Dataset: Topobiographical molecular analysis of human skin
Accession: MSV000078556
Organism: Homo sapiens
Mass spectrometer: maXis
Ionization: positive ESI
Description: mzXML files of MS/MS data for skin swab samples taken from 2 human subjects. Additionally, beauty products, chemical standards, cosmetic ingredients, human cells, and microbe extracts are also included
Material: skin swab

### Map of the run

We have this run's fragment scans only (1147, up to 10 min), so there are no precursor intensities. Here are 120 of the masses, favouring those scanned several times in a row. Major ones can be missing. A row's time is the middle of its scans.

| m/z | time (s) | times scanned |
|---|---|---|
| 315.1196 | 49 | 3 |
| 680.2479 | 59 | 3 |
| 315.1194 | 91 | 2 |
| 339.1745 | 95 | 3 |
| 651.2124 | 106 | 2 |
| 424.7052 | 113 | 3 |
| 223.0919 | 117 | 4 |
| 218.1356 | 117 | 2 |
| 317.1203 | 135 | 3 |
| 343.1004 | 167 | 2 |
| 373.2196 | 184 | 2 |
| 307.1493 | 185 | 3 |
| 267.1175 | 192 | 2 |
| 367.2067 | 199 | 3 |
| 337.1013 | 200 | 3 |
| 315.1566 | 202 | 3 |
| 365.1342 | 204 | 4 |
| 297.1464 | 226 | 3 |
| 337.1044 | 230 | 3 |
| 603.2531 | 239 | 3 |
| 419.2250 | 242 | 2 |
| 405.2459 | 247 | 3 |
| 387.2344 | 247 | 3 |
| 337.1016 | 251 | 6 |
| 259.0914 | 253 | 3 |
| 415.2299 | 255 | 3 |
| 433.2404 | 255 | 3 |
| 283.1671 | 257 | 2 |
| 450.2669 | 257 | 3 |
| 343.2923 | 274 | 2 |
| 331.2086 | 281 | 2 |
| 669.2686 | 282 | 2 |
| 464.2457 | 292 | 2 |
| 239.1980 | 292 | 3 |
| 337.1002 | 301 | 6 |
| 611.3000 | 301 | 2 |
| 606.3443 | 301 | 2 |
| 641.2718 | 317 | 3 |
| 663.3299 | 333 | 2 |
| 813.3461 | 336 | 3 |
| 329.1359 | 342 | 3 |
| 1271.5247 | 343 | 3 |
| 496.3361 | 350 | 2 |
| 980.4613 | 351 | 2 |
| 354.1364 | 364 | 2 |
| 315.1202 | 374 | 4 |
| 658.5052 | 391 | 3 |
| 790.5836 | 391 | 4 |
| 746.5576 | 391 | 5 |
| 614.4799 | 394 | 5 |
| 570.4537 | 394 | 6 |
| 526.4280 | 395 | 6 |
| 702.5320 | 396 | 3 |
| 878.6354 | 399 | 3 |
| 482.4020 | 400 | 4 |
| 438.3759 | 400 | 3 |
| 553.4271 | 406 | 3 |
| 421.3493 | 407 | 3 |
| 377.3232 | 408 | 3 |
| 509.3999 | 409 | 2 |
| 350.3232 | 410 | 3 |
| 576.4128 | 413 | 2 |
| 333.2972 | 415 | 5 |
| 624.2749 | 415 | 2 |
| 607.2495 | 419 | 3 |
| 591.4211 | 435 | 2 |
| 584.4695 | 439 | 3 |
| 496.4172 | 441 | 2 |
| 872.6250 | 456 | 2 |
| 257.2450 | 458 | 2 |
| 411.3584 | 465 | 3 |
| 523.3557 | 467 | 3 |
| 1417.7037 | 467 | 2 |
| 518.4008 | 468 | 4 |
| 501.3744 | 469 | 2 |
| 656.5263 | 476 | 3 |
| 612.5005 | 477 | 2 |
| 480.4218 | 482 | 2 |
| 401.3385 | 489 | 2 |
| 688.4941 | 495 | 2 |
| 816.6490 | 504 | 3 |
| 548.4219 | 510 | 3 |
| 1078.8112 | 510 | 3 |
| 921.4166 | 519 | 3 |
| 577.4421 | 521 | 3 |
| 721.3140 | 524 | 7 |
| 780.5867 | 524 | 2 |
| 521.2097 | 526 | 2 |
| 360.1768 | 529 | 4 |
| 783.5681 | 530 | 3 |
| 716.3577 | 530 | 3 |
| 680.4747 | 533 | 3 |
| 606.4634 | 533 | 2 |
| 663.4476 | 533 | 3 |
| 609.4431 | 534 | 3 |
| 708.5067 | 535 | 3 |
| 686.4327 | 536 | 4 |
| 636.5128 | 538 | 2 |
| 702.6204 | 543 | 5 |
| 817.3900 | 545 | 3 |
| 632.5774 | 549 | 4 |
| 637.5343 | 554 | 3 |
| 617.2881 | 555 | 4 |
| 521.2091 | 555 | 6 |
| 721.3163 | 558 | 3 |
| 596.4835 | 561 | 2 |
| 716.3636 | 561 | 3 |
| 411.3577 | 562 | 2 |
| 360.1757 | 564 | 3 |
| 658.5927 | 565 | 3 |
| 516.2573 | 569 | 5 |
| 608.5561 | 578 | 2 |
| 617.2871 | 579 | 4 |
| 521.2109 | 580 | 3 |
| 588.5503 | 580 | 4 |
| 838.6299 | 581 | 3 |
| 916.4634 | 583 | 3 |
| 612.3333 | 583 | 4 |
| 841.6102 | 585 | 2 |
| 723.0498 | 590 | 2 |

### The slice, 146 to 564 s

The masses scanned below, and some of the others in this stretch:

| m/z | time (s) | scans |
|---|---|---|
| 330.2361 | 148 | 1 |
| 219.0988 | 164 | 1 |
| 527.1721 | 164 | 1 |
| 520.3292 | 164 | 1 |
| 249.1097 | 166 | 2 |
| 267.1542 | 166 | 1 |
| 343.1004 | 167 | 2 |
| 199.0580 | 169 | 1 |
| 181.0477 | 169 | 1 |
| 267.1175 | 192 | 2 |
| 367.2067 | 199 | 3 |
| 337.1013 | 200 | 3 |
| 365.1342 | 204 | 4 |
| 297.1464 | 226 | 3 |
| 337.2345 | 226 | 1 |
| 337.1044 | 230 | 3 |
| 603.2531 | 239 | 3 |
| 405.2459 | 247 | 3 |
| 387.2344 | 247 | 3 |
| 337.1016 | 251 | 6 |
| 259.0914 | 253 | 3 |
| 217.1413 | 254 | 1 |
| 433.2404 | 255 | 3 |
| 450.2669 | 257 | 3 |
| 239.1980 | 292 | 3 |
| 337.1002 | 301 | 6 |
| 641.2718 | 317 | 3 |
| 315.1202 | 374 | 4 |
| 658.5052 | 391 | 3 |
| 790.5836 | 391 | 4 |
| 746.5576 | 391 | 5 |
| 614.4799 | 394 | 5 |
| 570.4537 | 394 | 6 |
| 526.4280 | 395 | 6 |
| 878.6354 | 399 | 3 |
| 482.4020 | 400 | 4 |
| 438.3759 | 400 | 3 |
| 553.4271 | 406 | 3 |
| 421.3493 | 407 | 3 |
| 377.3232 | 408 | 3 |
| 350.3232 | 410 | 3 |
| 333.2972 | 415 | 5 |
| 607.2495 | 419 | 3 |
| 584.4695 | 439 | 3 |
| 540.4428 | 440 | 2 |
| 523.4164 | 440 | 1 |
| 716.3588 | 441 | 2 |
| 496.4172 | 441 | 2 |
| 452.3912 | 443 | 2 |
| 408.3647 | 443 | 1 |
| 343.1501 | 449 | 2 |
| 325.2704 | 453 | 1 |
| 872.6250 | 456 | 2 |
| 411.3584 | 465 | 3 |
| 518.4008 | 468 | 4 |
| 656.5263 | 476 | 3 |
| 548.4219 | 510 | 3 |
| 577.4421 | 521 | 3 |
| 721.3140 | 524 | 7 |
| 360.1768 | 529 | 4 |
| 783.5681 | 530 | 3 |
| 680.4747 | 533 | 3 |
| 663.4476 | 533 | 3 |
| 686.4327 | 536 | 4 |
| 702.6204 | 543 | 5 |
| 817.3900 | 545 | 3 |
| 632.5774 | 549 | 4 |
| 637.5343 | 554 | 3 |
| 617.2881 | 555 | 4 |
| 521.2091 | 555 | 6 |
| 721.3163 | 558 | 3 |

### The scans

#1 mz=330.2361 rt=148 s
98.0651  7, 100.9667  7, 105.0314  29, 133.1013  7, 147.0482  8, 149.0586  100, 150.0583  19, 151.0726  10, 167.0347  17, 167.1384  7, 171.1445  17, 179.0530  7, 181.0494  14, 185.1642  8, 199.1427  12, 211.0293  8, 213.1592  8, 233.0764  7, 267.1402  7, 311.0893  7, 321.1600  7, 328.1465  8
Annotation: Ion C16H32N3O4+, likely [M+H]+ of C16H31N3O4; structure open. A better scan would help confirm this.
Fragment ions: 133.1013 = C10H13+ | 149.0586 = C9H9O2+ | 167.0347 = C8H7O4+ | 181.0494 = C9H9O4+ | 185.1642 = C10H21N2O+ | 199.1427 = C10H19N2O2+ | 213.1592 = C11H21N2O2+

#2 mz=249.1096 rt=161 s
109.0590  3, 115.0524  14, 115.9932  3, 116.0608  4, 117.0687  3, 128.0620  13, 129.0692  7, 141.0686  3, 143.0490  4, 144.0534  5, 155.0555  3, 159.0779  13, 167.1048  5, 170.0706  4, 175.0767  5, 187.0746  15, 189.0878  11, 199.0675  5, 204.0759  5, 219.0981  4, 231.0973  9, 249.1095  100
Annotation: Ion formula probably C14H17O4+. A better scan would help confirm this.
Fragment ions: 115.0524 = C9H7+ | 117.0687 = C9H9+ | 129.0692 = C10H9+ | 141.0686 = C11H9+ | 143.0490 = C10H7O+ | 159.0779 = C11H11O+ | 167.1048 = C10H15O2+ | 187.0746 = C12H11O2+ | 189.0878 = C12H13O2+ | 219.0981 = C13H15O3+ | 249.1095 = C14H17O4+ (precursor)

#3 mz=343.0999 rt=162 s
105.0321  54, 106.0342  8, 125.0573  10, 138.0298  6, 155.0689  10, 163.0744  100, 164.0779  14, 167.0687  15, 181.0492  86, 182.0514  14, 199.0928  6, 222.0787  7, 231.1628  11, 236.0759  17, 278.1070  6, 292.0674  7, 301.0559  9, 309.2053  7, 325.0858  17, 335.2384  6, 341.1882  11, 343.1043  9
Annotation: Ion C15H19O9+, likely [M+H-H2O]+ of C15H20O10; structure open. A better scan would help confirm this.
Ranked candidates: 38% COc1cc(C(=O)OCC2OC(O)C(O)C(O)C2O)cc(OC)c1O as [M+H-H2O]+ | 4% COc1cc2cc(OC)c1OC1OC(COC2=O)C(O)C(O)C1O as [M+H]+ | 3% COc1cc(C(=O)OC2C(O)OC(CO)C(O)C2O)cc(OC)c1O as [M+H-H2O]+ | 55% none of these
Fragment ions: 105.0321 = C7H5O+ | 125.0573 = C7H9O2+ | 155.0689 = C8H11O3+ | 163.0744 = C10H11O2+ | 167.0687 = C9H11O3+ | 181.0492 = C9H9O4+ | 301.0559 = C12H13O9+ | 343.1043 = C15H19O9+ (precursor)

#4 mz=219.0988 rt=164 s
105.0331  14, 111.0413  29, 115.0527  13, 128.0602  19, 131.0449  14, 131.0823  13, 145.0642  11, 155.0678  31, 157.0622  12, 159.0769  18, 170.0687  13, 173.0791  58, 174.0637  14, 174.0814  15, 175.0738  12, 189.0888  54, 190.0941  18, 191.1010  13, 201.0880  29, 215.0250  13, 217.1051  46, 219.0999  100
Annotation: Ion formula probably C13H15O3+. A better scan would help confirm this.

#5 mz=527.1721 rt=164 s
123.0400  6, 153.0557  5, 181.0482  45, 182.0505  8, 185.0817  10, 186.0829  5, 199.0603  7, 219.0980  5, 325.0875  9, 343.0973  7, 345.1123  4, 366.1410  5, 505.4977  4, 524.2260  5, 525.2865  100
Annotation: Ion formula probably C24H31O13+. A better scan would help confirm this. Much of the strong signal is not assigned to this ion.

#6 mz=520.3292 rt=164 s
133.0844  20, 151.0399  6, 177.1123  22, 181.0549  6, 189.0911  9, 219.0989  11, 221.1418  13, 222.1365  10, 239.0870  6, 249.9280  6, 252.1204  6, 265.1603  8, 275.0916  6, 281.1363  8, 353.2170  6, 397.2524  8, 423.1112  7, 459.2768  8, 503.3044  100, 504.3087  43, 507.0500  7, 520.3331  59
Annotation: Ion formula probably C22H50NO12+. Another ion of the same compound would help confirm this.
Fragment ions: 133.0844 = C6H13O3+ | 151.0399 = C8H7O3+ | 177.1123 = C8H17O4+ | 189.0911 = C12H13O2+ | 219.0989 = C13H15O3+ | 252.1204 = C13H18NO4+ | 281.1363 = C15H21O5+ | 459.2768 = C20H43O11+ | 503.3044 = C22H47O12+ | 520.3331 = C22H50NO12+ (precursor)

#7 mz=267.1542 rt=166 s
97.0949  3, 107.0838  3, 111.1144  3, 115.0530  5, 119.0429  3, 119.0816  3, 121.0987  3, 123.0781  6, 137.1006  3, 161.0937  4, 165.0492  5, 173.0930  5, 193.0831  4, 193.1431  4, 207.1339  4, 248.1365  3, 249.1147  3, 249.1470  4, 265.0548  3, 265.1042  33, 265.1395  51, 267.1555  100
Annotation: Ion formula probably C13H24NaO4+. A better scan would help confirm this.

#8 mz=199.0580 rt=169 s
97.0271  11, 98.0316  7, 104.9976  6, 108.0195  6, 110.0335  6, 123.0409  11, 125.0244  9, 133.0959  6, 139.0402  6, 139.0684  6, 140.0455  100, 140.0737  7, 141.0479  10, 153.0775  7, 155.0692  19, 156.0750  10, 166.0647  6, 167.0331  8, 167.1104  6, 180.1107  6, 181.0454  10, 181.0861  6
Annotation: [M+H]+ of C9H10O5; best candidate, uncertain: Syringic acid, COc1cc(C(=O)O)cc(OC)c1O.
Ranked candidates for C9H10O5 [M+H]+: 58% Syringic acid, COc1cc(C(=O)O)cc(OC)c1O | 42% none of these
Fragment ions: 97.0271 = C5H5O2+ | 125.0244 = C6H5O3+ | 155.0692 = C8H11O3+ | 167.0331 = C8H7O4+

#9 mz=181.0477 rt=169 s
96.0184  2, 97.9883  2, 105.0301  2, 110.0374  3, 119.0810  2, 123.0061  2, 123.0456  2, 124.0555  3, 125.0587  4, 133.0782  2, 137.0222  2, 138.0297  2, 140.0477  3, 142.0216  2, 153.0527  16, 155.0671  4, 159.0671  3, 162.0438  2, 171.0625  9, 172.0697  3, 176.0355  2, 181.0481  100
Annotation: The ion is C9H9O4+. A better scan would help confirm this.

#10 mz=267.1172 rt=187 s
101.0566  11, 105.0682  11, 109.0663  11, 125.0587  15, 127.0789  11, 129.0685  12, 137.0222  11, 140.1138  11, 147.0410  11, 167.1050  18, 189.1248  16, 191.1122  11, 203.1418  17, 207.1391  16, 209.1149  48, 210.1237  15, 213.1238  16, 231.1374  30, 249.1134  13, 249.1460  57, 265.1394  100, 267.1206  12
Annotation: Ion formula probably C12H20NaO5+. Another ion of the same compound would help confirm this.

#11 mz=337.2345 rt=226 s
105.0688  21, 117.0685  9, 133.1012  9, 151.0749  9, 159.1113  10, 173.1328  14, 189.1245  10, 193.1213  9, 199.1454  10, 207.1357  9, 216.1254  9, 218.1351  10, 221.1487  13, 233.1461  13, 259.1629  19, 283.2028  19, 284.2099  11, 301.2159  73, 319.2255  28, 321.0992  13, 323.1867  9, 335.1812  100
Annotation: Ion formula probably C20H33O4+.
Fragment ions: 105.0688 = C8H9+ | 117.0685 = C9H9+ | 133.1012 = C10H13+ | 151.0749 = C9H11O2+ | 173.1328 = C13H17+ | 189.1245 = C13H17O+ | 193.1213 = C12H17O2+ | 207.1357 = C13H19O2+ | 283.2028 = C20H27O+ | 301.2159 = C20H29O2+ | 319.2255 = C20H31O3+

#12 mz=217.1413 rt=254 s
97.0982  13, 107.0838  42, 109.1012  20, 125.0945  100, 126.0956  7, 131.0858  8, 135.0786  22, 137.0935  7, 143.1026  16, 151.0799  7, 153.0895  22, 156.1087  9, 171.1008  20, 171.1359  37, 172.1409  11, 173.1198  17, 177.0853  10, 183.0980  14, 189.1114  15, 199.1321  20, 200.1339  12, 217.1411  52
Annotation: Ion formula probably C11H21O4+.
Ranked candidates for C11H20O4 [M+H]+: 31% azelaic acid monoethyl ester, CCOC(=O)CCCCCCCC(=O)O | 69% none of these
Fragment ions: 107.0838 = C8H11+ | 109.1012 = C8H13+ | 125.0945 = C8H13O+ | 131.0858 = C10H11+ | 135.0786 = C9H11O+ | 137.0935 = C9H13O+ | 153.0895 = C9H13O2+ | 171.1008 = C9H15O3+ | 171.1359 = C10H19O2+ | 189.1114 = C9H17O4+ | 199.1321 = C11H19O3+ | 217.1411 = C11H21O4+ (precursor)

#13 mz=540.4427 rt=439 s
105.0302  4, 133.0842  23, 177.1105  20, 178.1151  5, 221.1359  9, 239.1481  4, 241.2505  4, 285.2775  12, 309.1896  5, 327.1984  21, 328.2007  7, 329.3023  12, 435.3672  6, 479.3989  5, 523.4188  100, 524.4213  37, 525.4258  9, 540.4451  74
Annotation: [M+NH4]+ of C28H58O8; a weak lead is CCCCCCCCCCCCCCOCCOCCOCCOCCOCCOCCOCCO or something close to it.
Fragment ions: 239.1481 = C10H23O6+ | 241.2505 = C16H33O+ | 285.2775 = C18H37O2+ | 327.1984 = C14H31O8+ | 435.3672 = C24H51O6+ | 523.4188 = C28H59O8+ | 540.4451 = C28H62NO8+ (precursor)

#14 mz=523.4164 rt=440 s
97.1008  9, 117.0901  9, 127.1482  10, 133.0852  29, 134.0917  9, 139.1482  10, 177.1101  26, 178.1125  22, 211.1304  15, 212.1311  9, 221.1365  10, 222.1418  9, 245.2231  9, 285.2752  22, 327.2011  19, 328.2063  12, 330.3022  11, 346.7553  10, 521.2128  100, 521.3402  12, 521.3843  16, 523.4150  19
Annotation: Appears at about the same time as scan 13, and together they fit one molecule, C28H58O8, as [M+NH4]+ there and [M+H]+ here. The ion is then C28H59O8+.

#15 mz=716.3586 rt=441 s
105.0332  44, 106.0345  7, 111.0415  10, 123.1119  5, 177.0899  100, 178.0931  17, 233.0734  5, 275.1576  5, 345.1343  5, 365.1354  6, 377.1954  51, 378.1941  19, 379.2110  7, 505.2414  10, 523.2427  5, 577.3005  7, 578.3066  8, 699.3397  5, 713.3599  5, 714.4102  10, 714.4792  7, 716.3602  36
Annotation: Ion formula probably C38H54NO12+. Another ion of the same compound would help confirm this.
Fragment ions: 105.0332 = C7H5O+ | 111.0415 = C6H7O2+ | 177.0899 = C11H13O2+ | 365.1354 = C22H21O5+ | 377.1954 = C21H29O6+ | 379.2110 = C21H31O6+ | 505.2414 = C27H37O9+ | 577.3005 = C31H45O10+ | 578.3066 = C34H44NO7+ | 699.3397 = C38H51O12+ | 716.3602 = C38H54NO12+ (precursor)

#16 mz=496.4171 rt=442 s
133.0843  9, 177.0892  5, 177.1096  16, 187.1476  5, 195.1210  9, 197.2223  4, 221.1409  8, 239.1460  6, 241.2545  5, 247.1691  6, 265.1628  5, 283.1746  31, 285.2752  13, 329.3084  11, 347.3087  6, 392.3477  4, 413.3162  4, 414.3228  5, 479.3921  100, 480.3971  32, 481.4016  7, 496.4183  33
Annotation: [M+NH4]+ of C26H54O7; a weak lead is 3,6,9,12,15,18-Hexaoxadotriacontan-1-ol, CCCCCCCCCCCCCCOCCOCCOCCOCCOCCOCCO or something close to it.
Fragment ions: 177.0892 = C11H13O2+ | 187.1476 = C14H19+ | 195.1210 = C8H19O5+ | 239.1460 = C10H23O6+ | 247.1691 = C16H23O2+ | 265.1628 = C12H25O6+ | 283.1746 = C12H27O7+ | 392.3477 = C25H46NO2+ | 479.3921 = C26H55O7+ | 496.4183 = C26H58NO7+ (precursor)

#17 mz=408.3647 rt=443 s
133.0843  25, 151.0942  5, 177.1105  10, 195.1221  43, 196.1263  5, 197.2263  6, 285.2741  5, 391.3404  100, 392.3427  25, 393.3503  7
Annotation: [M+NH4]+ of C22H46O5; a weak lead is 2-[2-[2-(2-tetradecoxyethoxy)ethoxy]ethoxy]ethanol, CCCCCCCCCCCCCCOCCOCCOCCOCCO or something close to it.
Fragment ions: 151.0942 = C6H15O4+ | 195.1221 = C8H19O5+ | 197.2263 = C14H29+ | 391.3404 = C22H47O5+

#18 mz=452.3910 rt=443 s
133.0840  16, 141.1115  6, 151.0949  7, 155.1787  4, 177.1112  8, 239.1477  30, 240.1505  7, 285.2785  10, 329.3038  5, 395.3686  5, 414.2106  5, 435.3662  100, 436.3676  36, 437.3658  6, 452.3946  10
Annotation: Ion C24H54NO6+, likely [M+NH4]+ of C24H50O6; structure open. A better scan would help confirm this.
Ranked candidates for C24H50O6 [M+NH4]+: 42% CCCCCCCCCCCCCCOCCOCCOCCOCCOCCO | 58% none of these
Fragment ions: 151.0949 = C6H15O4+ | 155.1787 = C11H23+ | 239.1477 = C10H23O6+ | 435.3662 = C24H51O6+ | 452.3946 = C24H54NO6+ (precursor)

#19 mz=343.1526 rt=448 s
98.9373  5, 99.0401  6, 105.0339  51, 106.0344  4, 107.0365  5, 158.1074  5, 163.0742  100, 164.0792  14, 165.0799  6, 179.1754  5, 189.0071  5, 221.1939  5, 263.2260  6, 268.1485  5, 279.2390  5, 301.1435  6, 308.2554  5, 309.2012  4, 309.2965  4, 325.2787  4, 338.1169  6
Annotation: [M+H]+ of C20H22O5; best candidate, uncertain: Di(propylene glycol) dibenzoate, CC(COCC(C)OC(=O)c1ccccc1)OC(=O)c1ccccc1. Likely class: Benzene and substituted derivatives. A better scan would help confirm this.
Ranked candidates for C20H22O5 [M+H]+: 60% Di(propylene glycol) dibenzoate, CC(COCC(C)OC(=O)c1ccccc1)OC(=O)c1ccccc1 | 7% 2-(2-benzoyloxypropoxy)propyl benzoate, CC(COC(=O)c1ccccc1)OCC(C)OC(=O)c1ccccc1 | 6% 3-(3-benzoyloxypropoxy)propyl benzoate, O=C(OCCCOCCCOC(=O)c1ccccc1)c1ccccc1 | 6% 2-(1-benzoyloxypropan-2-yloxy)propyl benzoate, CC(COC(=O)c1ccccc1)OC(C)COC(=O)c1ccccc1 | 21% none of these
Fragment ions: 105.0339 = C7H5O+ | 163.0742 = C10H11O2+ | 301.1435 = C18H21O4+

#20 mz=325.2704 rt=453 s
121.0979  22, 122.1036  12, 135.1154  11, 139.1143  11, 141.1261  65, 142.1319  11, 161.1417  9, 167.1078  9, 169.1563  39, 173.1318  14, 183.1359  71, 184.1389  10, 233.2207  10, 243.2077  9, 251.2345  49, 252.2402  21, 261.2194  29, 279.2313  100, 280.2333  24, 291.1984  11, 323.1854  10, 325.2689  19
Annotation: Ion formula probably C20H37O3+. A better scan would help confirm this.
Fragment ions: 135.1154 = C10H15+ | 141.1261 = C9H17O+ | 169.1563 = C11H21O+ | 173.1318 = C13H17+ | 183.1359 = C11H19O2+ | 243.2077 = C18H27+ | 251.2345 = C17H31O+ | 261.2194 = C18H29O+ | 279.2313 = C18H31O2+ | 325.2689 = C20H37O3+ (precursor)

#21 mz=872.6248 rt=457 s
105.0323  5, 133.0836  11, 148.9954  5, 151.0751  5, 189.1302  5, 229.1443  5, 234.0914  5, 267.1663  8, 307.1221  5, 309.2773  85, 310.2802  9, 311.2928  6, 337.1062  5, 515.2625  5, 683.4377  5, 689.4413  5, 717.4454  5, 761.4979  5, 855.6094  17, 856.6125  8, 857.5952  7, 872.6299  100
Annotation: Ion C44H90NO15+, likely [M+NH4]+ of C44H86O15; structure open. A better scan would help confirm this.
Ranked candidates for C44H86O15 [M+NH4]+: 14% CCCCCCCCC=CCCCCCCCC(=O)OCCOCCOCCOCCOCCOCCOCCOCCOCCOCCOCCOCCOCCO (in silico) | 86% none of these
Fragment ions: 105.0323 = C7H5O+ | 133.0836 = C6H13O3+ | 151.0751 = C9H11O2+ | 234.0914 = C16H12NO+ | 309.2773 = C20H37O2+ | 311.2928 = C20H39O2+ | 337.1062 = C20H17O5+ | 515.2625 = C22H43O13+ | 872.6299 = C44H90NO15+ (precursor)

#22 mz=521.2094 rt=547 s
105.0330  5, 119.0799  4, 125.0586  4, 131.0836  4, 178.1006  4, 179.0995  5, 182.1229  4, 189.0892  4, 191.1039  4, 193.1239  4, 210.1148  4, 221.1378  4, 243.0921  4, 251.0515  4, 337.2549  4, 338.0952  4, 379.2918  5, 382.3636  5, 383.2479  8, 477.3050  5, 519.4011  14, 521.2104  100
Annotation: Ion formula probably C28H34NaO8+. Another ion of the same compound would help confirm this.

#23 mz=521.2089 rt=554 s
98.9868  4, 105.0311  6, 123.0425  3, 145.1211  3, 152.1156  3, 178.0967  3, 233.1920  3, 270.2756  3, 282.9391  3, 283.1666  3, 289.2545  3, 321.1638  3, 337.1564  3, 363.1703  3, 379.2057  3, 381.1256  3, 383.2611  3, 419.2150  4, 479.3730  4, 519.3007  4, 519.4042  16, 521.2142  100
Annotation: Ion formula probably C28H34NaO8+. Another ion of the same compound would help confirm this.

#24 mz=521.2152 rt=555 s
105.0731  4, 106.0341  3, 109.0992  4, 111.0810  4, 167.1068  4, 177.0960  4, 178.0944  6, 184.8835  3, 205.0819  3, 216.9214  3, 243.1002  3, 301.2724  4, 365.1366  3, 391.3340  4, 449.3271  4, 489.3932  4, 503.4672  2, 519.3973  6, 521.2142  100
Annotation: The ion is C28H34NaO8+. Another ion of the same compound would help confirm this.

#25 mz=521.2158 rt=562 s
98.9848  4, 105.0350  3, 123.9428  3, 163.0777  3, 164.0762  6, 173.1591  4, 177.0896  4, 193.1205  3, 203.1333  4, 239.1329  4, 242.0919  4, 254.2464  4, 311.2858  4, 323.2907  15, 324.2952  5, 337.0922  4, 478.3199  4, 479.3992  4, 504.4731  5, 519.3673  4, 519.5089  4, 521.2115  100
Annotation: Ion formula probably C28H34NaO8+. Another ion of the same compound would help confirm this.

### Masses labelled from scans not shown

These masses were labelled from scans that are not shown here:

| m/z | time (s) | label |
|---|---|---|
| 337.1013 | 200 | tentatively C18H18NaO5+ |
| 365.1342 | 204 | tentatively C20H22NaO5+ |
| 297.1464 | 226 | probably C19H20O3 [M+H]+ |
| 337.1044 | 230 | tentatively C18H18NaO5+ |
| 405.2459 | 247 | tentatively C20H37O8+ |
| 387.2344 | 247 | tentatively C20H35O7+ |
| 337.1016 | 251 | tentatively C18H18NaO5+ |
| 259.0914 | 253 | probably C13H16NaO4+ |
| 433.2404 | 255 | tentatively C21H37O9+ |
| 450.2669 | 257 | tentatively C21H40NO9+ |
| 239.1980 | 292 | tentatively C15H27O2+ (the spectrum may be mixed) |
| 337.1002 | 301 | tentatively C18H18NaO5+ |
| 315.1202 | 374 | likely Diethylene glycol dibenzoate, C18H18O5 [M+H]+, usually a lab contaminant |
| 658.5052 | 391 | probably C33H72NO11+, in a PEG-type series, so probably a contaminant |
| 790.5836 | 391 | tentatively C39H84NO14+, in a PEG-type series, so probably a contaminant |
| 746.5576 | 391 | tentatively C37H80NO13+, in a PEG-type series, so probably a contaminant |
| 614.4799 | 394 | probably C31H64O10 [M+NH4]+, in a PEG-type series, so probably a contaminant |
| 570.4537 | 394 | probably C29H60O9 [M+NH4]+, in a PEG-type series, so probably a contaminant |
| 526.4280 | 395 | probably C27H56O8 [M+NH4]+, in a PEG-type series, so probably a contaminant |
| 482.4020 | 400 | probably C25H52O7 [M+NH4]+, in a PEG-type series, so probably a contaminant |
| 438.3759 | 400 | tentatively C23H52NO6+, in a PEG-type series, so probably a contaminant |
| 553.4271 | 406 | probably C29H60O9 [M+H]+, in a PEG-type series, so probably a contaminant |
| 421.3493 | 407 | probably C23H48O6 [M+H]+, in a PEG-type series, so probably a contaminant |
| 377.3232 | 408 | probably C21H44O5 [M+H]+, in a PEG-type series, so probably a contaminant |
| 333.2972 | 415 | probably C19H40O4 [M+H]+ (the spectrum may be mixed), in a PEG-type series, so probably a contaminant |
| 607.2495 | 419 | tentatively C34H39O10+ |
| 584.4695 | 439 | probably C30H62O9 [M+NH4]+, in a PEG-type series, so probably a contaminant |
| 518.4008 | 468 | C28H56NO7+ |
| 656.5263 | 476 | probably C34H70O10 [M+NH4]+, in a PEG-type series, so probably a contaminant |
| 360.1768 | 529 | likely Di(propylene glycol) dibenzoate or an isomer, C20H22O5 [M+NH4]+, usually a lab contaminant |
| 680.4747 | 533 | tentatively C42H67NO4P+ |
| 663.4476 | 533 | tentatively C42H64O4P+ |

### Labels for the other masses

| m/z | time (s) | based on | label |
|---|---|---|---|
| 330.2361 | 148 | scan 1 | probably C16H31N3O4 [M+H]+ |
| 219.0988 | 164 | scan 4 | tentatively C13H15O3+ |
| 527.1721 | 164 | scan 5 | tentatively C24H31O13+ (the spectrum may be mixed) |
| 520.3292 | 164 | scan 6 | tentatively C22H50NO12+ |
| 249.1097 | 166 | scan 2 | tentatively C14H17O4+ |
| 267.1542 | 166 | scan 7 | tentatively C13H24NaO4+ |
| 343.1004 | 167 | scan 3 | probably C15H20O10 [M+H-H2O]+ |
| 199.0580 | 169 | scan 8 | tentatively Syringic acid, C9H10O5 [M+H]+ |
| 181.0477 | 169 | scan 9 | probably C9H9O4+ |
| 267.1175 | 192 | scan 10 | tentatively C12H20NaO5+ |
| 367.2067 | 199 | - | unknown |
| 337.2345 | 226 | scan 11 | tentatively C20H33O4+ |
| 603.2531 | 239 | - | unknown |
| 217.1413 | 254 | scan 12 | tentatively C11H21O4+ |
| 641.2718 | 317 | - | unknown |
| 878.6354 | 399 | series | probably a PEG-type polymer or detergent, in a series 44.026 Da apart in neutral mass |
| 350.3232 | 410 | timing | probably [M+NH4]+ of the molecule that gives 333.2972 (C19H40O4), in a PEG-type series, so probably a contaminant |
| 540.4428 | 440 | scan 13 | tentatively CCCCCCCCCCCCCCOCCOCCOCCOCCOCCOCCOCCO or an isomer, C28H58O8 [M+NH4]+, usually a lab contaminant |
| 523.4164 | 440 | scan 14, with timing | probably [M+H]+ of the molecule that gives 540.4428 (tentatively CCCCCCCCCCCCCCOCCOCCOCCOCCOCCOCCOCCO or an isomer), usually a lab contaminant |
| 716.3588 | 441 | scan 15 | tentatively C38H54NO12+ |
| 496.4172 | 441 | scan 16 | tentatively 3,6,9,12,15,18-Hexaoxadotriacontan-1-ol or an isomer, C26H54O7 [M+NH4]+, usually a lab contaminant |
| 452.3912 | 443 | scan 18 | probably C24H50O6 [M+NH4]+, in a PEG-type series, so probably a contaminant |
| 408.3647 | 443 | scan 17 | tentatively 2-[2-[2-(2-tetradecoxyethoxy)ethoxy]ethoxy]ethanol or an isomer, C22H46O5 [M+NH4]+, usually a lab contaminant |
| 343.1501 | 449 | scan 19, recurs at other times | tentatively Di(propylene glycol) dibenzoate, C20H22O5 [M+H]+, usually a lab contaminant (perhaps background, or a peak's tail) |
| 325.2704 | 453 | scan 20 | tentatively C20H37O3+ |
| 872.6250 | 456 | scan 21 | probably C44H86O15 [M+NH4]+, in a PEG-type series, so probably a contaminant |
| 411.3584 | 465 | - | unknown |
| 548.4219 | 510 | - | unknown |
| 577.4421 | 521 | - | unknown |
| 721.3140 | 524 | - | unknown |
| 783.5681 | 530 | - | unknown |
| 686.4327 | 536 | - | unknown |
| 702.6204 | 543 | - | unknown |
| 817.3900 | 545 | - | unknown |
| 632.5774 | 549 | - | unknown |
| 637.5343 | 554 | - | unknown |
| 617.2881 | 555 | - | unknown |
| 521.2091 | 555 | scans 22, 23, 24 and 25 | tentatively C28H34NaO8+ |
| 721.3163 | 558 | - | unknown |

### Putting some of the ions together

- At 415 s, 2 masses probably come from one molecule, C19H40O4, in a PEG-type series, so probably a contaminant: 333.2972 [M+H]+ and 350.3232 [M+NH4]+.
- At 440 s, 2 masses probably come from one molecule, tentatively CCCCCCCCCCCCCCOCCOCCOCCOCCOCCOCCOCCO or an isomer (C28H58O8), usually a lab contaminant: 540.4428 [M+NH4]+ and 523.4164 [M+H]+.